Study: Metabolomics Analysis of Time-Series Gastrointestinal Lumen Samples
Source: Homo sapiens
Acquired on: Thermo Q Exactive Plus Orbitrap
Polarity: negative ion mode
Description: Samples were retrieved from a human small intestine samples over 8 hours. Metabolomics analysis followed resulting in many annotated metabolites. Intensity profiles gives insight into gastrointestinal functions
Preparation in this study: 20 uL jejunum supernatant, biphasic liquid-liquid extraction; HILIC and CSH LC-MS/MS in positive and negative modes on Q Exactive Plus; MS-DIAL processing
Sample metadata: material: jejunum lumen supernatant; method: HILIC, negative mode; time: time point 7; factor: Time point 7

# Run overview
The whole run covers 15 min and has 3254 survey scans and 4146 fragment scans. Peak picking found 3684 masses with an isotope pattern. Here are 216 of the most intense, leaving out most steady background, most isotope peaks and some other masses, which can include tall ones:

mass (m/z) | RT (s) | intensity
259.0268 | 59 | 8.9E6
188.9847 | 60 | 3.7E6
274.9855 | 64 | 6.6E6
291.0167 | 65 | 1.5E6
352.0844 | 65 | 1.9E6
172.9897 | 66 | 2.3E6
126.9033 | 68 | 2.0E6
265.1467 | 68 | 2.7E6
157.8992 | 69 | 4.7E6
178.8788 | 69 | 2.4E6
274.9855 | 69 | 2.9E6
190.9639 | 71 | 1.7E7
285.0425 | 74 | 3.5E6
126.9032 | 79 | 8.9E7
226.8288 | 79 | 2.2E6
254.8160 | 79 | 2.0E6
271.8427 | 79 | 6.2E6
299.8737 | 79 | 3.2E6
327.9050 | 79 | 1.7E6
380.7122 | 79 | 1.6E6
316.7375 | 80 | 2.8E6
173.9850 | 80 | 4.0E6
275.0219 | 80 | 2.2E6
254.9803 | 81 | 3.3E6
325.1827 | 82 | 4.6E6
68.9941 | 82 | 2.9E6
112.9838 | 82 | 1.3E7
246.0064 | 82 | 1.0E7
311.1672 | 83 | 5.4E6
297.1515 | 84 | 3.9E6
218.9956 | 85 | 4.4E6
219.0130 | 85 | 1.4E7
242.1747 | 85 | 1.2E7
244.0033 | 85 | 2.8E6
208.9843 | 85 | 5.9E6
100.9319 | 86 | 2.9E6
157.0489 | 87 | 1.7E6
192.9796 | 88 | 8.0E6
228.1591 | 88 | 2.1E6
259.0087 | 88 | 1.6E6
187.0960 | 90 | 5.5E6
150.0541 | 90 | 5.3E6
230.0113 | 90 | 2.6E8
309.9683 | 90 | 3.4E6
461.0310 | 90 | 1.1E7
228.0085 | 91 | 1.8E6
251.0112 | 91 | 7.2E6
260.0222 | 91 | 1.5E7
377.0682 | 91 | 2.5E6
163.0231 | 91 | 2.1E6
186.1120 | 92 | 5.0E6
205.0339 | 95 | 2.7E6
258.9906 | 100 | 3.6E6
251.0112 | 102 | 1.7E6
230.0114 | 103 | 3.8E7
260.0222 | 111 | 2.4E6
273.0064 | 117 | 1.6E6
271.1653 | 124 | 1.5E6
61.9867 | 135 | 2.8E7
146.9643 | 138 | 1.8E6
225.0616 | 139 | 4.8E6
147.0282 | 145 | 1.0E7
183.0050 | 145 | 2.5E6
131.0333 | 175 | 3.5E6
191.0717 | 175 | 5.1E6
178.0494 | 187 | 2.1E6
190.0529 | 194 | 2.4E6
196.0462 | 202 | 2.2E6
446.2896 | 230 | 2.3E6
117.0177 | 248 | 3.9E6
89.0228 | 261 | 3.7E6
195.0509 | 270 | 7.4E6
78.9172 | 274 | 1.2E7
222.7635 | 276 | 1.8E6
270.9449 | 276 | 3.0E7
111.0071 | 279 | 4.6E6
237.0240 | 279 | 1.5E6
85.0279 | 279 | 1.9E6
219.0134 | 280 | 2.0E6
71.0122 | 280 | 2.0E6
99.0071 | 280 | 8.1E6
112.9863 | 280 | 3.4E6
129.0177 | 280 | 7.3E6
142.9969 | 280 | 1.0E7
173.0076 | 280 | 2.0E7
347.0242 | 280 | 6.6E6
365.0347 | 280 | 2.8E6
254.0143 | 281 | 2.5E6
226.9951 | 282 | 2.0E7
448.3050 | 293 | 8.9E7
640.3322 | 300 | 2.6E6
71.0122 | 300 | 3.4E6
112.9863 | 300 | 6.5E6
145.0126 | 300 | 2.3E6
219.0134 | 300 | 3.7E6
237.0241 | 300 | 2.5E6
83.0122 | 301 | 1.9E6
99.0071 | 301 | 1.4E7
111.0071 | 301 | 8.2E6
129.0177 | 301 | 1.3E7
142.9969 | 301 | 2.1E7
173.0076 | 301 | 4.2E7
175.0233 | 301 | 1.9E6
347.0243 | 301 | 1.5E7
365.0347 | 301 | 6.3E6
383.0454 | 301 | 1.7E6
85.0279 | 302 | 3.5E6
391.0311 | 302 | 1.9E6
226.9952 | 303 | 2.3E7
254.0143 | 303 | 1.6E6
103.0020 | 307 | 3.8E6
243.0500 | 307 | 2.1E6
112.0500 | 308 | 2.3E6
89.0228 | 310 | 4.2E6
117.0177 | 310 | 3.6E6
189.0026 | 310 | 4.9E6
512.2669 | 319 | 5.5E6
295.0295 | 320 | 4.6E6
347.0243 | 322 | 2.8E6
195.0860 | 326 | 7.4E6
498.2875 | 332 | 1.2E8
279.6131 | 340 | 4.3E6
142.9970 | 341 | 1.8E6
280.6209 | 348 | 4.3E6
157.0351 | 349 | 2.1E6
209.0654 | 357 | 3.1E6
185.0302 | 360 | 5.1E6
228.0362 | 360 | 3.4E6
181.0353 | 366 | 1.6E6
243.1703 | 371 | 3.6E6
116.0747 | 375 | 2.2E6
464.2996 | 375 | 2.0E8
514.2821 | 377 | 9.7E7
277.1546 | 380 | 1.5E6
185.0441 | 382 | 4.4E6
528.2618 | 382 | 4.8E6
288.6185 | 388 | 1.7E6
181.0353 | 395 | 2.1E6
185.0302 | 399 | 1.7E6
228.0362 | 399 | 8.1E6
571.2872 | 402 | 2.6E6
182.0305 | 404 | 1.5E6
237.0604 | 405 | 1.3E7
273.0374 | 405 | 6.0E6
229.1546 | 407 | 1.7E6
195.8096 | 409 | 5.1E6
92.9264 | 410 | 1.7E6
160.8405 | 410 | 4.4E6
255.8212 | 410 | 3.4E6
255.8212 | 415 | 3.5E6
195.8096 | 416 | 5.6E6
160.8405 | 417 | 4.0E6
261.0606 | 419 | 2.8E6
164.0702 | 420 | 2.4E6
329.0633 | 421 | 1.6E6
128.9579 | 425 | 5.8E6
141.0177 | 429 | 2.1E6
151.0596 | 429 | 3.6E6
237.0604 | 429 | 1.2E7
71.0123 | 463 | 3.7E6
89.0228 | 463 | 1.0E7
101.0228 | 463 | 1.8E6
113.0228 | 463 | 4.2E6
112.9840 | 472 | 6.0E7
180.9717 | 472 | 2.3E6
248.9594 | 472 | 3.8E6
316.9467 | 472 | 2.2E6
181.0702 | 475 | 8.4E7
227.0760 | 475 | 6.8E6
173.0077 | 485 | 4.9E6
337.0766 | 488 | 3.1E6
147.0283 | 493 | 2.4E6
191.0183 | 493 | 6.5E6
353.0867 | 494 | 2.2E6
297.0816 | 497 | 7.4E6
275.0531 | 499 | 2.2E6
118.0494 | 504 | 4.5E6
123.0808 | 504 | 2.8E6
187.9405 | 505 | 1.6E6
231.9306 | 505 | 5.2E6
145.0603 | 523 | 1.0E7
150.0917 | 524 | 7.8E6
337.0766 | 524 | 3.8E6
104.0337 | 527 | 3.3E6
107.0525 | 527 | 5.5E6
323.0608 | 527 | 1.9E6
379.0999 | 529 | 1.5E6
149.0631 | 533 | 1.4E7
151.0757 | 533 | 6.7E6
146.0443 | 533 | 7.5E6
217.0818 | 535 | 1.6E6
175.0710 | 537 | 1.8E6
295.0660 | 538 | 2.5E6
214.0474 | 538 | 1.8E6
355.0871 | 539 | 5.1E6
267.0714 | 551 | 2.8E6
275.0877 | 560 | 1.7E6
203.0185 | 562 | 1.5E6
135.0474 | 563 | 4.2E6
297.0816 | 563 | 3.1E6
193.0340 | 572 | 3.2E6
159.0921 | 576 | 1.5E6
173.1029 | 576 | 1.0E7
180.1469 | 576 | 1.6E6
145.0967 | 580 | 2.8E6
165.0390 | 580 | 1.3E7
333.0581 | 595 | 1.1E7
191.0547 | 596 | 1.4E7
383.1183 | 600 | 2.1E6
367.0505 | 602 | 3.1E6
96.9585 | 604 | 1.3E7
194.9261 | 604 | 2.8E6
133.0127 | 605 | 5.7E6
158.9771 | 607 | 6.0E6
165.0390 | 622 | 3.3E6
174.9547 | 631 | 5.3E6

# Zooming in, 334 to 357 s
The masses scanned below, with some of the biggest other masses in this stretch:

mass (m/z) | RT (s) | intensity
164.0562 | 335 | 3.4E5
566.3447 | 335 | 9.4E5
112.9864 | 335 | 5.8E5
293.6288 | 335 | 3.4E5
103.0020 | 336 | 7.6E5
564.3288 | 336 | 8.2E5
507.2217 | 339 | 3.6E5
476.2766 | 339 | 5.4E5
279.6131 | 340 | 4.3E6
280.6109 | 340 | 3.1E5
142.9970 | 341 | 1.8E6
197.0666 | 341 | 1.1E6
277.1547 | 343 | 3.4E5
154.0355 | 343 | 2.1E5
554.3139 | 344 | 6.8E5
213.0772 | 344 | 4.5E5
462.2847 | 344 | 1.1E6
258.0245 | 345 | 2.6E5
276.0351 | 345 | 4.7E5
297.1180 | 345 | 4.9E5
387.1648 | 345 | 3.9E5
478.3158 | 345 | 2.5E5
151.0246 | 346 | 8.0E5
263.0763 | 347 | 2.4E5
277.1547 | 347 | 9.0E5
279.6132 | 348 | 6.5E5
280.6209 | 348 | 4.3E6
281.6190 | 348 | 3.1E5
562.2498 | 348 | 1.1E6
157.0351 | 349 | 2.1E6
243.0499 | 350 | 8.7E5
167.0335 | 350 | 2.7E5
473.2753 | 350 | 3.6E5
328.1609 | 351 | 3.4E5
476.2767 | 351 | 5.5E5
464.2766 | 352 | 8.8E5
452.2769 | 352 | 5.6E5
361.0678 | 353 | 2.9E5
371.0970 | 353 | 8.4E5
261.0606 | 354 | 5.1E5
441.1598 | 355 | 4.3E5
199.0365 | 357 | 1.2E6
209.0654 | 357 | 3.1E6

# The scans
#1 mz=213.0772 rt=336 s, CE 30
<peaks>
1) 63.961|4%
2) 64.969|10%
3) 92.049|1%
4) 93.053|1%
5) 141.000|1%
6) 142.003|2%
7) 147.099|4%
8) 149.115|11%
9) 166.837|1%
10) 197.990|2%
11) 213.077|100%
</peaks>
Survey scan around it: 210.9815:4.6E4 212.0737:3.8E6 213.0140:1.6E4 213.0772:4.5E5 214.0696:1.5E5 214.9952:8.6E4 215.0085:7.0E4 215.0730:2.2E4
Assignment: Low-mass fragments fit 149.115 C7H17O3-. Formula candidates: C7H17O5S- 0.09. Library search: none.

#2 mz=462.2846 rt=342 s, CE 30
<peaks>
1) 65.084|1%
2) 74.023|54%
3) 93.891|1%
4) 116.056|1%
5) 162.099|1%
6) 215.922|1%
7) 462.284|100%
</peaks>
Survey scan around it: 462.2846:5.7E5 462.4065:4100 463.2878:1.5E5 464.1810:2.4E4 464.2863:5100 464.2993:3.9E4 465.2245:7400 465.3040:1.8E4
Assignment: Tentative composition C26H40NO6-.
Peak assignments:
  462.284 C26H40NO6- precursor
  74.023 C2H4NO2-
Ranked candidates for C26H41NO6 [M-H]-:
  7-oxo-glycodeoxycholate, CC(CCC(=O)NCC(=O)O)C1CCC2C3C(=O)CC4CC(O)CCC4(C)C3CC(O)C12C: 0.26
  other: 0.74

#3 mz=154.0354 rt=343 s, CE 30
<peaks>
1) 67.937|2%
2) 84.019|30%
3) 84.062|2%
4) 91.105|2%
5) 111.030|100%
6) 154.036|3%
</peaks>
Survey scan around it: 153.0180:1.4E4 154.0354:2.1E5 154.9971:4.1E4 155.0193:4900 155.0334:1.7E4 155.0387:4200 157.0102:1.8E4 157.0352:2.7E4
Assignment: Tentative composition C4H4N5O2-.
Ranked candidates for C4H5N5O2 [M-H]-:
  2,4-diamino-5-nitroso-1H-pyrimidin-6-one, Nc1nc(N)c(N=O)c(=O)[nH]1: 0.36
  other: 0.64

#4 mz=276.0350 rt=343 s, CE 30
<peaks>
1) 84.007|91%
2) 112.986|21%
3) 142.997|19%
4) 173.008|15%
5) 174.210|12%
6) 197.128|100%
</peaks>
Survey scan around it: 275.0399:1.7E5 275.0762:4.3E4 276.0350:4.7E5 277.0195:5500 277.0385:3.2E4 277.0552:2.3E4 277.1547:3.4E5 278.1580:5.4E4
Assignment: Low-mass fragments fit 142.997 C5H3O5-, 84.007 C3H2NO2-. Formula: undetermined. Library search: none.

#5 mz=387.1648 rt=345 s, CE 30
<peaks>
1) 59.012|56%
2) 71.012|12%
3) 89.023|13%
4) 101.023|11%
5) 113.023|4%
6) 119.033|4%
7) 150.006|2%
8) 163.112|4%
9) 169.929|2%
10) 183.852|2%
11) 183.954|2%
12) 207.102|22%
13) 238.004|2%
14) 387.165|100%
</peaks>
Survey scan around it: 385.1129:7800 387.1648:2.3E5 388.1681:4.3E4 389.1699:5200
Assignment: Ion C18H27O9-, likely [M-H]- of C18H28O9; structure open. Class: Fatty Acyls.
Peak assignments:
  387.165 C18H27O9- precursor
  207.102 C12H15O3-
  163.112 C11H15O-
  119.033 C4H7O4-
  113.023 C5H5O3-
  101.023 C4H5O3-
  89.023 C3H5O3-
  71.012 C3H3O2-
  59.012 C2H3O2-

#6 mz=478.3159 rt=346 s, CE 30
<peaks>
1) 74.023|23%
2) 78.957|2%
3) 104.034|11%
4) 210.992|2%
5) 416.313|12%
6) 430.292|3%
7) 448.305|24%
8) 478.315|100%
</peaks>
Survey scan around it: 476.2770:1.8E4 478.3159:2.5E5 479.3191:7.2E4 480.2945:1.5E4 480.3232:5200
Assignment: Ion C27H44NO6-, likely [M-H]- of C27H45NO6; structure open. Class: Steroids and steroid derivatives.
Peak assignments:
  478.315 C27H44NO6- precursor
  448.305 C26H42NO5- (CH2O lost)
  430.292 C26H40NO4- (CH4O2 lost)
  416.313 C26H42NO3- (CH2O3 lost)
  104.034 C3H6NO3-
  74.023 C2H4NO2-

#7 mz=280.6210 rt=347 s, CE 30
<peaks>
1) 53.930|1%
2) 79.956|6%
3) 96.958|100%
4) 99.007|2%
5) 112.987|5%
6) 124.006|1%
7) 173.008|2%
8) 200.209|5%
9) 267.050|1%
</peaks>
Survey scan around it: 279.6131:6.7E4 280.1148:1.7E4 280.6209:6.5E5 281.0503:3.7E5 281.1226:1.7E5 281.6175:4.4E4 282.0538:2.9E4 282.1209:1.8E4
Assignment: Reads as multiply charged ion. Another ion of the same compound would help confirm this.

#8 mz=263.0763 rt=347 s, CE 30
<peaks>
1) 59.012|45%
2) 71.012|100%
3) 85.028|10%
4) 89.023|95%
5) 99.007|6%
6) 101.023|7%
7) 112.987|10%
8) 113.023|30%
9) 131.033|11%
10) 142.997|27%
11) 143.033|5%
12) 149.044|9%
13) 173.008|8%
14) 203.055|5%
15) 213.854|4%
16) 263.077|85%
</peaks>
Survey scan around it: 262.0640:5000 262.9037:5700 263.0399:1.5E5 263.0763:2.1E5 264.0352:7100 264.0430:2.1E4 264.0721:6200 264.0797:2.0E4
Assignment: Ion C10H15O8-, likely [M-H]- of C10H16O8; structure open.
Peak assignments:
  263.077 C10H15O8- precursor
  203.055 C8H11O6- (C2H4O2 lost)
  173.008 C6H5O6- (C4H10O2 lost)
  149.044 C5H9O5-
  143.033 C6H7O4-
  142.997 C5H3O5-
  131.033 C5H7O4-
  113.023 C5H5O3-
  112.987 C4HO4-
  101.023 C4H5O3-
  99.007 C4H3O3-
  89.023 C3H5O3-
  85.028 C4H5O2-
  71.012 C3H3O2-
  59.012 C2H3O2-
Ranked candidates for C10H16O8 [M-H]-:
  Kinsenoside, O=C1CC(OC2OC(CO)C(O)C(O)C2O)CO1: 0.17
  other: 0.83

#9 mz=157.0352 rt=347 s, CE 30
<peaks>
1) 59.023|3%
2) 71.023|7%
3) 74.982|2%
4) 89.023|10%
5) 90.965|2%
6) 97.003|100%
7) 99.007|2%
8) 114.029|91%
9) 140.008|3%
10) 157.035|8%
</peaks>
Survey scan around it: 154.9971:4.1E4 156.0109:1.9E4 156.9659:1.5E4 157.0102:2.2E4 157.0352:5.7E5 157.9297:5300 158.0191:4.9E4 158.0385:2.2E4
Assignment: Neutral formula C4H6N4O3 ([M-H]-); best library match Allantoin, SMILES NC(=O)NC1NC(=O)NC1=O. Could also be allantonin (NC(=O)Nc1[nH]c(=O)[nH]c1O). Class: Azoles.
Peak assignments:
  157.035 C4H5N4O3- precursor
  140.008 C4H2N3O3- (NH3 lost)
  114.029 C3H4N3O2- (HNCO lost)
  97.003 C3HN2O2- (CH4N2O lost)
  71.023 C2H3N2O- (C2H2N2O2 lost)

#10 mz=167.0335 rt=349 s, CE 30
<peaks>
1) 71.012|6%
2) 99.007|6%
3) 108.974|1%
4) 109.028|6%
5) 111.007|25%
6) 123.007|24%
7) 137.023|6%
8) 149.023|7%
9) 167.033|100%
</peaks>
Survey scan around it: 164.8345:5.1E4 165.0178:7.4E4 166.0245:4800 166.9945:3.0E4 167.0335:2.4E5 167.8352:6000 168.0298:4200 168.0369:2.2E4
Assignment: Ion formula C8H7O4-; adduct and structure open.
Peak assignments:
  167.033 C8H7O4- precursor
  149.023 C8H5O3- (H2O lost)
  137.023 C7H5O3- (CH2O lost)
  111.007 C5H3O3- (C3H4O lost)
  109.028 C6H5O2- (C2H2O2 lost)
  99.007 C4H3O3- (C4H4O lost)
  71.012 C3H3O2- (C5H4O2 lost)

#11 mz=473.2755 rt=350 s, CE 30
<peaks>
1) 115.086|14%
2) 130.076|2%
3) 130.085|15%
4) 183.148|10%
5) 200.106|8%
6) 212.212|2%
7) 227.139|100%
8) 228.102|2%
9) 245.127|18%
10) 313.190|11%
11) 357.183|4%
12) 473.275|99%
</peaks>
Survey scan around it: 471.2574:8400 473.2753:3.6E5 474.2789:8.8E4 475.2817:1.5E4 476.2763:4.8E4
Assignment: Ion C25H37N4O5-, likely [M-H]- of C25H38N4O5; structure open. Class: Polypeptides.
Peak assignments:
  473.275 C25H37N4O5- precursor
  245.127 C14H17N2O2-
  227.139 C11H19N2O3-
  200.106 C13H14NO-
  183.148 C10H19N2O-
  130.085 C6H12NO2-
  115.086 C5H11N2O-
Ranked candidates for C25H38N4O5 [M-H]-:
  CC(C)CC(NC(=O)C1CCCN1C(=O)C(Cc1ccccc1)NC(=O)C(N)C(C)C)C(=O)O (in silico): 0.10
  CCC(C)C(NC(=O)C1CCCN1C(=O)C(Cc1ccccc1)NC(=O)C(N)C(C)C)C(=O)O (in silico): 0.09
  other: 0.81

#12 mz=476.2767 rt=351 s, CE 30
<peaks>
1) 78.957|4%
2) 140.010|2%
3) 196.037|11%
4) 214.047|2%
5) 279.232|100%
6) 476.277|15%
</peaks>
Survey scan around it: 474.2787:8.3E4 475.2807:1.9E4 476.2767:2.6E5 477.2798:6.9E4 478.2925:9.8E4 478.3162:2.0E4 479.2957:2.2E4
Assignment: Fragments are those of a lysophosphatidylethanolamine. Mass fits LPE 18:2, C23H44NO7P, as [M-H]-.
Peak assignments:
  476.277 C23H43NO7P- precursor
  279.232 C18H31O2-
  78.957 O3P-

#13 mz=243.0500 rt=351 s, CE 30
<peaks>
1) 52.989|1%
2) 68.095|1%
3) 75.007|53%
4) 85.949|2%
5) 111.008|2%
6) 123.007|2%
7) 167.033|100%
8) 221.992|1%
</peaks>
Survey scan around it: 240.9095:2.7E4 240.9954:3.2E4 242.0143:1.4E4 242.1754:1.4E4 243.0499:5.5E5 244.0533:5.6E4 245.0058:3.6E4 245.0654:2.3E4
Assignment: Ion formula C10H11O7-; adduct and structure open.
Peak assignments:
  167.033 C8H7O4- (C2H4O3 lost)
  75.007 C2H3O3-

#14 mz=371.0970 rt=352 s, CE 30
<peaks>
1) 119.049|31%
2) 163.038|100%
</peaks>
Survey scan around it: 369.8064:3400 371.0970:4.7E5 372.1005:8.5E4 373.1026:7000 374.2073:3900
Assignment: Tentative composition C16H19O10-.
Peak assignments:
  163.038 C9H7O3-
  119.049 C8H7O-

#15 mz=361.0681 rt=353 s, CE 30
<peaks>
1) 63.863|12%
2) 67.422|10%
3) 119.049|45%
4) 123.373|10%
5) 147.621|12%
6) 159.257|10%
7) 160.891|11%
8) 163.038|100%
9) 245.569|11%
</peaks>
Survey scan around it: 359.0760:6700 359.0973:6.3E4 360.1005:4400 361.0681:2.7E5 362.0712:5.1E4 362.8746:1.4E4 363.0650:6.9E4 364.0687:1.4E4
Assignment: [M+Cl]- of C15H18O8; a weak lead is O=C(O)C=Cc1ccccc1OC1OC(CO)C(O)C(O)C1O or something close to it.
Peak assignments:
  163.038 C9H7O3-
  119.049 C8H7O-
Ranked candidates for C15H18O8 [M+Cl]-:
  O=C(O)C=Cc1ccccc1OC1OC(CO)C(O)C(O)C1O: 0.41
  Coumaroyl Hexoside, O=C(C=Cc1ccc(O)cc1)OC1OC(CO)C(O)C(O)C1O: 0.03
  other: 0.56

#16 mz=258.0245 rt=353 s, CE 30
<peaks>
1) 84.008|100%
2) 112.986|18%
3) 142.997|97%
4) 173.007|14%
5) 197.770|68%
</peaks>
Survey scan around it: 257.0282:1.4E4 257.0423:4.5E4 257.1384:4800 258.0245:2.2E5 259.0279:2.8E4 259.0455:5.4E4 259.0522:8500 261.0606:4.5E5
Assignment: Low-mass fragments fit 142.997 C5H3O5-, 84.008 C3H2NO2-. Formula: undetermined. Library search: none.

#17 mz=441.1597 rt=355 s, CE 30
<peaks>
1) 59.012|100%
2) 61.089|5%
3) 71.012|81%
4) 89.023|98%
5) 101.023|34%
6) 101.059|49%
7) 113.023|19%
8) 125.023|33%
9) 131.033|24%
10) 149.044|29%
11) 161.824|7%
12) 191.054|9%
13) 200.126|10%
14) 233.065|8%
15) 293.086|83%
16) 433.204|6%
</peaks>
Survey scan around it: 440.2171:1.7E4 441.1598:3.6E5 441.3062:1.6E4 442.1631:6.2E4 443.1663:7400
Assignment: Ion C17H29O13-, likely [M+HCOO]- of C16H28O11; structure open. Class: Fatty Acyls.
Peak assignments:
  293.086 C11H17O9-
  233.065 C9H13O7-
  191.054 C7H11O6-
  149.044 C5H9O5-
  131.033 C5H7O4-
  125.023 C6H5O3-
  113.023 C5H5O3-
  101.059 C5H9O2-
  101.023 C4H5O3-
  89.023 C3H5O3-
  71.012 C3H3O2-
  59.012 C2H3O2-
Ranked candidates for C16H28O11 [M+HCOO]-:
  CCC(C)C(=O)OC1OC(COC2OCC(O)C(O)C2O)C(O)C(O)C1O: 0.21
  CC(C)CC(=O)OC1OC(COC2OCC(O)C(O)C2O)C(O)C(O)C1O (in silico): 0.12
  other: 0.67

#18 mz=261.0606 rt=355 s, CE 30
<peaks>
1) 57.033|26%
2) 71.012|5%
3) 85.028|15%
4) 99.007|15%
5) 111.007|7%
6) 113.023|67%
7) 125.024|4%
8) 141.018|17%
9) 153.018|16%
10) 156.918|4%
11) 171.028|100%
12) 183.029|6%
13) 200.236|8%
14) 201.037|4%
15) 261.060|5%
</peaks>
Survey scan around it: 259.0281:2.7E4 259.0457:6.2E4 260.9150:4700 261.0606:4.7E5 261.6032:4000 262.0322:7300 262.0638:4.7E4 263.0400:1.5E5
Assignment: Ion C10H13O8-, likely [M-H]- of C10H14O8; structure open.
Peak assignments:
  261.060 C10H13O8- precursor
  201.037 C8H9O6- (C2H4O2 lost)
  183.029 C8H7O5- (C2H6O3 lost)
  171.028 C7H7O5- (C3H6O3 lost)
  153.018 C7H5O4-
  141.018 C6H5O4-
  125.024 C6H5O3-
  113.023 C5H5O3-
  111.007 C5H3O3-
  99.007 C4H3O3-
  85.028 C4H5O2-
  71.012 C3H3O2-
  57.033 C3H5O-

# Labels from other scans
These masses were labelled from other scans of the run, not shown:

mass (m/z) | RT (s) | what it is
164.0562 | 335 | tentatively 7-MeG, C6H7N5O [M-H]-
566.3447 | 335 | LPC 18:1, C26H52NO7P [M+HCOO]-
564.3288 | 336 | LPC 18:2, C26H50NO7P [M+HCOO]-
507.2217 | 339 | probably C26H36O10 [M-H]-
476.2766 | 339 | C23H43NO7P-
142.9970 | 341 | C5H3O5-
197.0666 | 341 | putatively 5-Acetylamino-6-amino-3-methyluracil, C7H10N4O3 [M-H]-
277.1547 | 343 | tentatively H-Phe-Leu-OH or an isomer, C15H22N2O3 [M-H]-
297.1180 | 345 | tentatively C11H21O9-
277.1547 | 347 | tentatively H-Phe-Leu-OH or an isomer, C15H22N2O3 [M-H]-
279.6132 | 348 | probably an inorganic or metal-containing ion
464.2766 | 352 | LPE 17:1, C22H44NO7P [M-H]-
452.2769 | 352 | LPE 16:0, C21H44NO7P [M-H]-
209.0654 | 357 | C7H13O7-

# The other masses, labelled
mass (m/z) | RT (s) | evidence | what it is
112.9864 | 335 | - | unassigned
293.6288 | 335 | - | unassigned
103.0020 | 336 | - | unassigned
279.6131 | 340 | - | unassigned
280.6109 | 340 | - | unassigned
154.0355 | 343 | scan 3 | tentatively C4H4N5O2-
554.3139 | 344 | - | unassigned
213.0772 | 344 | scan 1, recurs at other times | unassigned (perhaps background, or a peak's tail)
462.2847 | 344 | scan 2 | tentatively C26H40NO6-
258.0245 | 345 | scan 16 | unassigned
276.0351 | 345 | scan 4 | unassigned
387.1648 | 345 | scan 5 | probably C18H28O9 [M-H]-
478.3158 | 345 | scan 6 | probably C27H45NO6 [M-H]-
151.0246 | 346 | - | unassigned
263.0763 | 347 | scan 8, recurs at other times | probably C10H16O8 [M-H]- (perhaps background, or a peak's tail)
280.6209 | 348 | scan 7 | probably a multiply charged ion
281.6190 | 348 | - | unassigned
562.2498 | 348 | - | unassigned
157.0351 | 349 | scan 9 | putatively Allantoin or an isomer, C4H6N4O3 [M-H]-
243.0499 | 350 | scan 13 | C10H11O7-
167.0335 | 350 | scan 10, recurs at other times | C8H7O4- (perhaps background, or a peak's tail)
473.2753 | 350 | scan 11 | probably C25H38N4O5 [M-H]-
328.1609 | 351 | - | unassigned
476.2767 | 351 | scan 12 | LPE 18:2, C23H44NO7P [M-H]-
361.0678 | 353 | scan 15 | tentatively O=C(O)C=Cc1ccccc1OC1OC(CO)C(O)C(O)C1O or an isomer, C15H18O8 [M+Cl]-
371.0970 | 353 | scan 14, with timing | probably [M+HCOO]- of the molecule that gives 361.0678 (tentatively O=C(O)C=Cc1ccccc1OC1OC(CO)C(O)C(O)C1O or an isomer)
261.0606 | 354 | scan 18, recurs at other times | probably C10H14O8 [M-H]- (perhaps background, or a peak's tail)
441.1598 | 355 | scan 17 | probably C16H28O11 [M+HCOO]-
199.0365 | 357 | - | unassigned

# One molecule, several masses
- At 353 s, 2 masses probably come from one molecule, tentatively O=C(O)C=Cc1ccccc1OC1OC(CO)C(O)C(O)C1O or an isomer (C15H18O8): 361.0678 [M+Cl]- and 371.0970 [M+HCOO]-.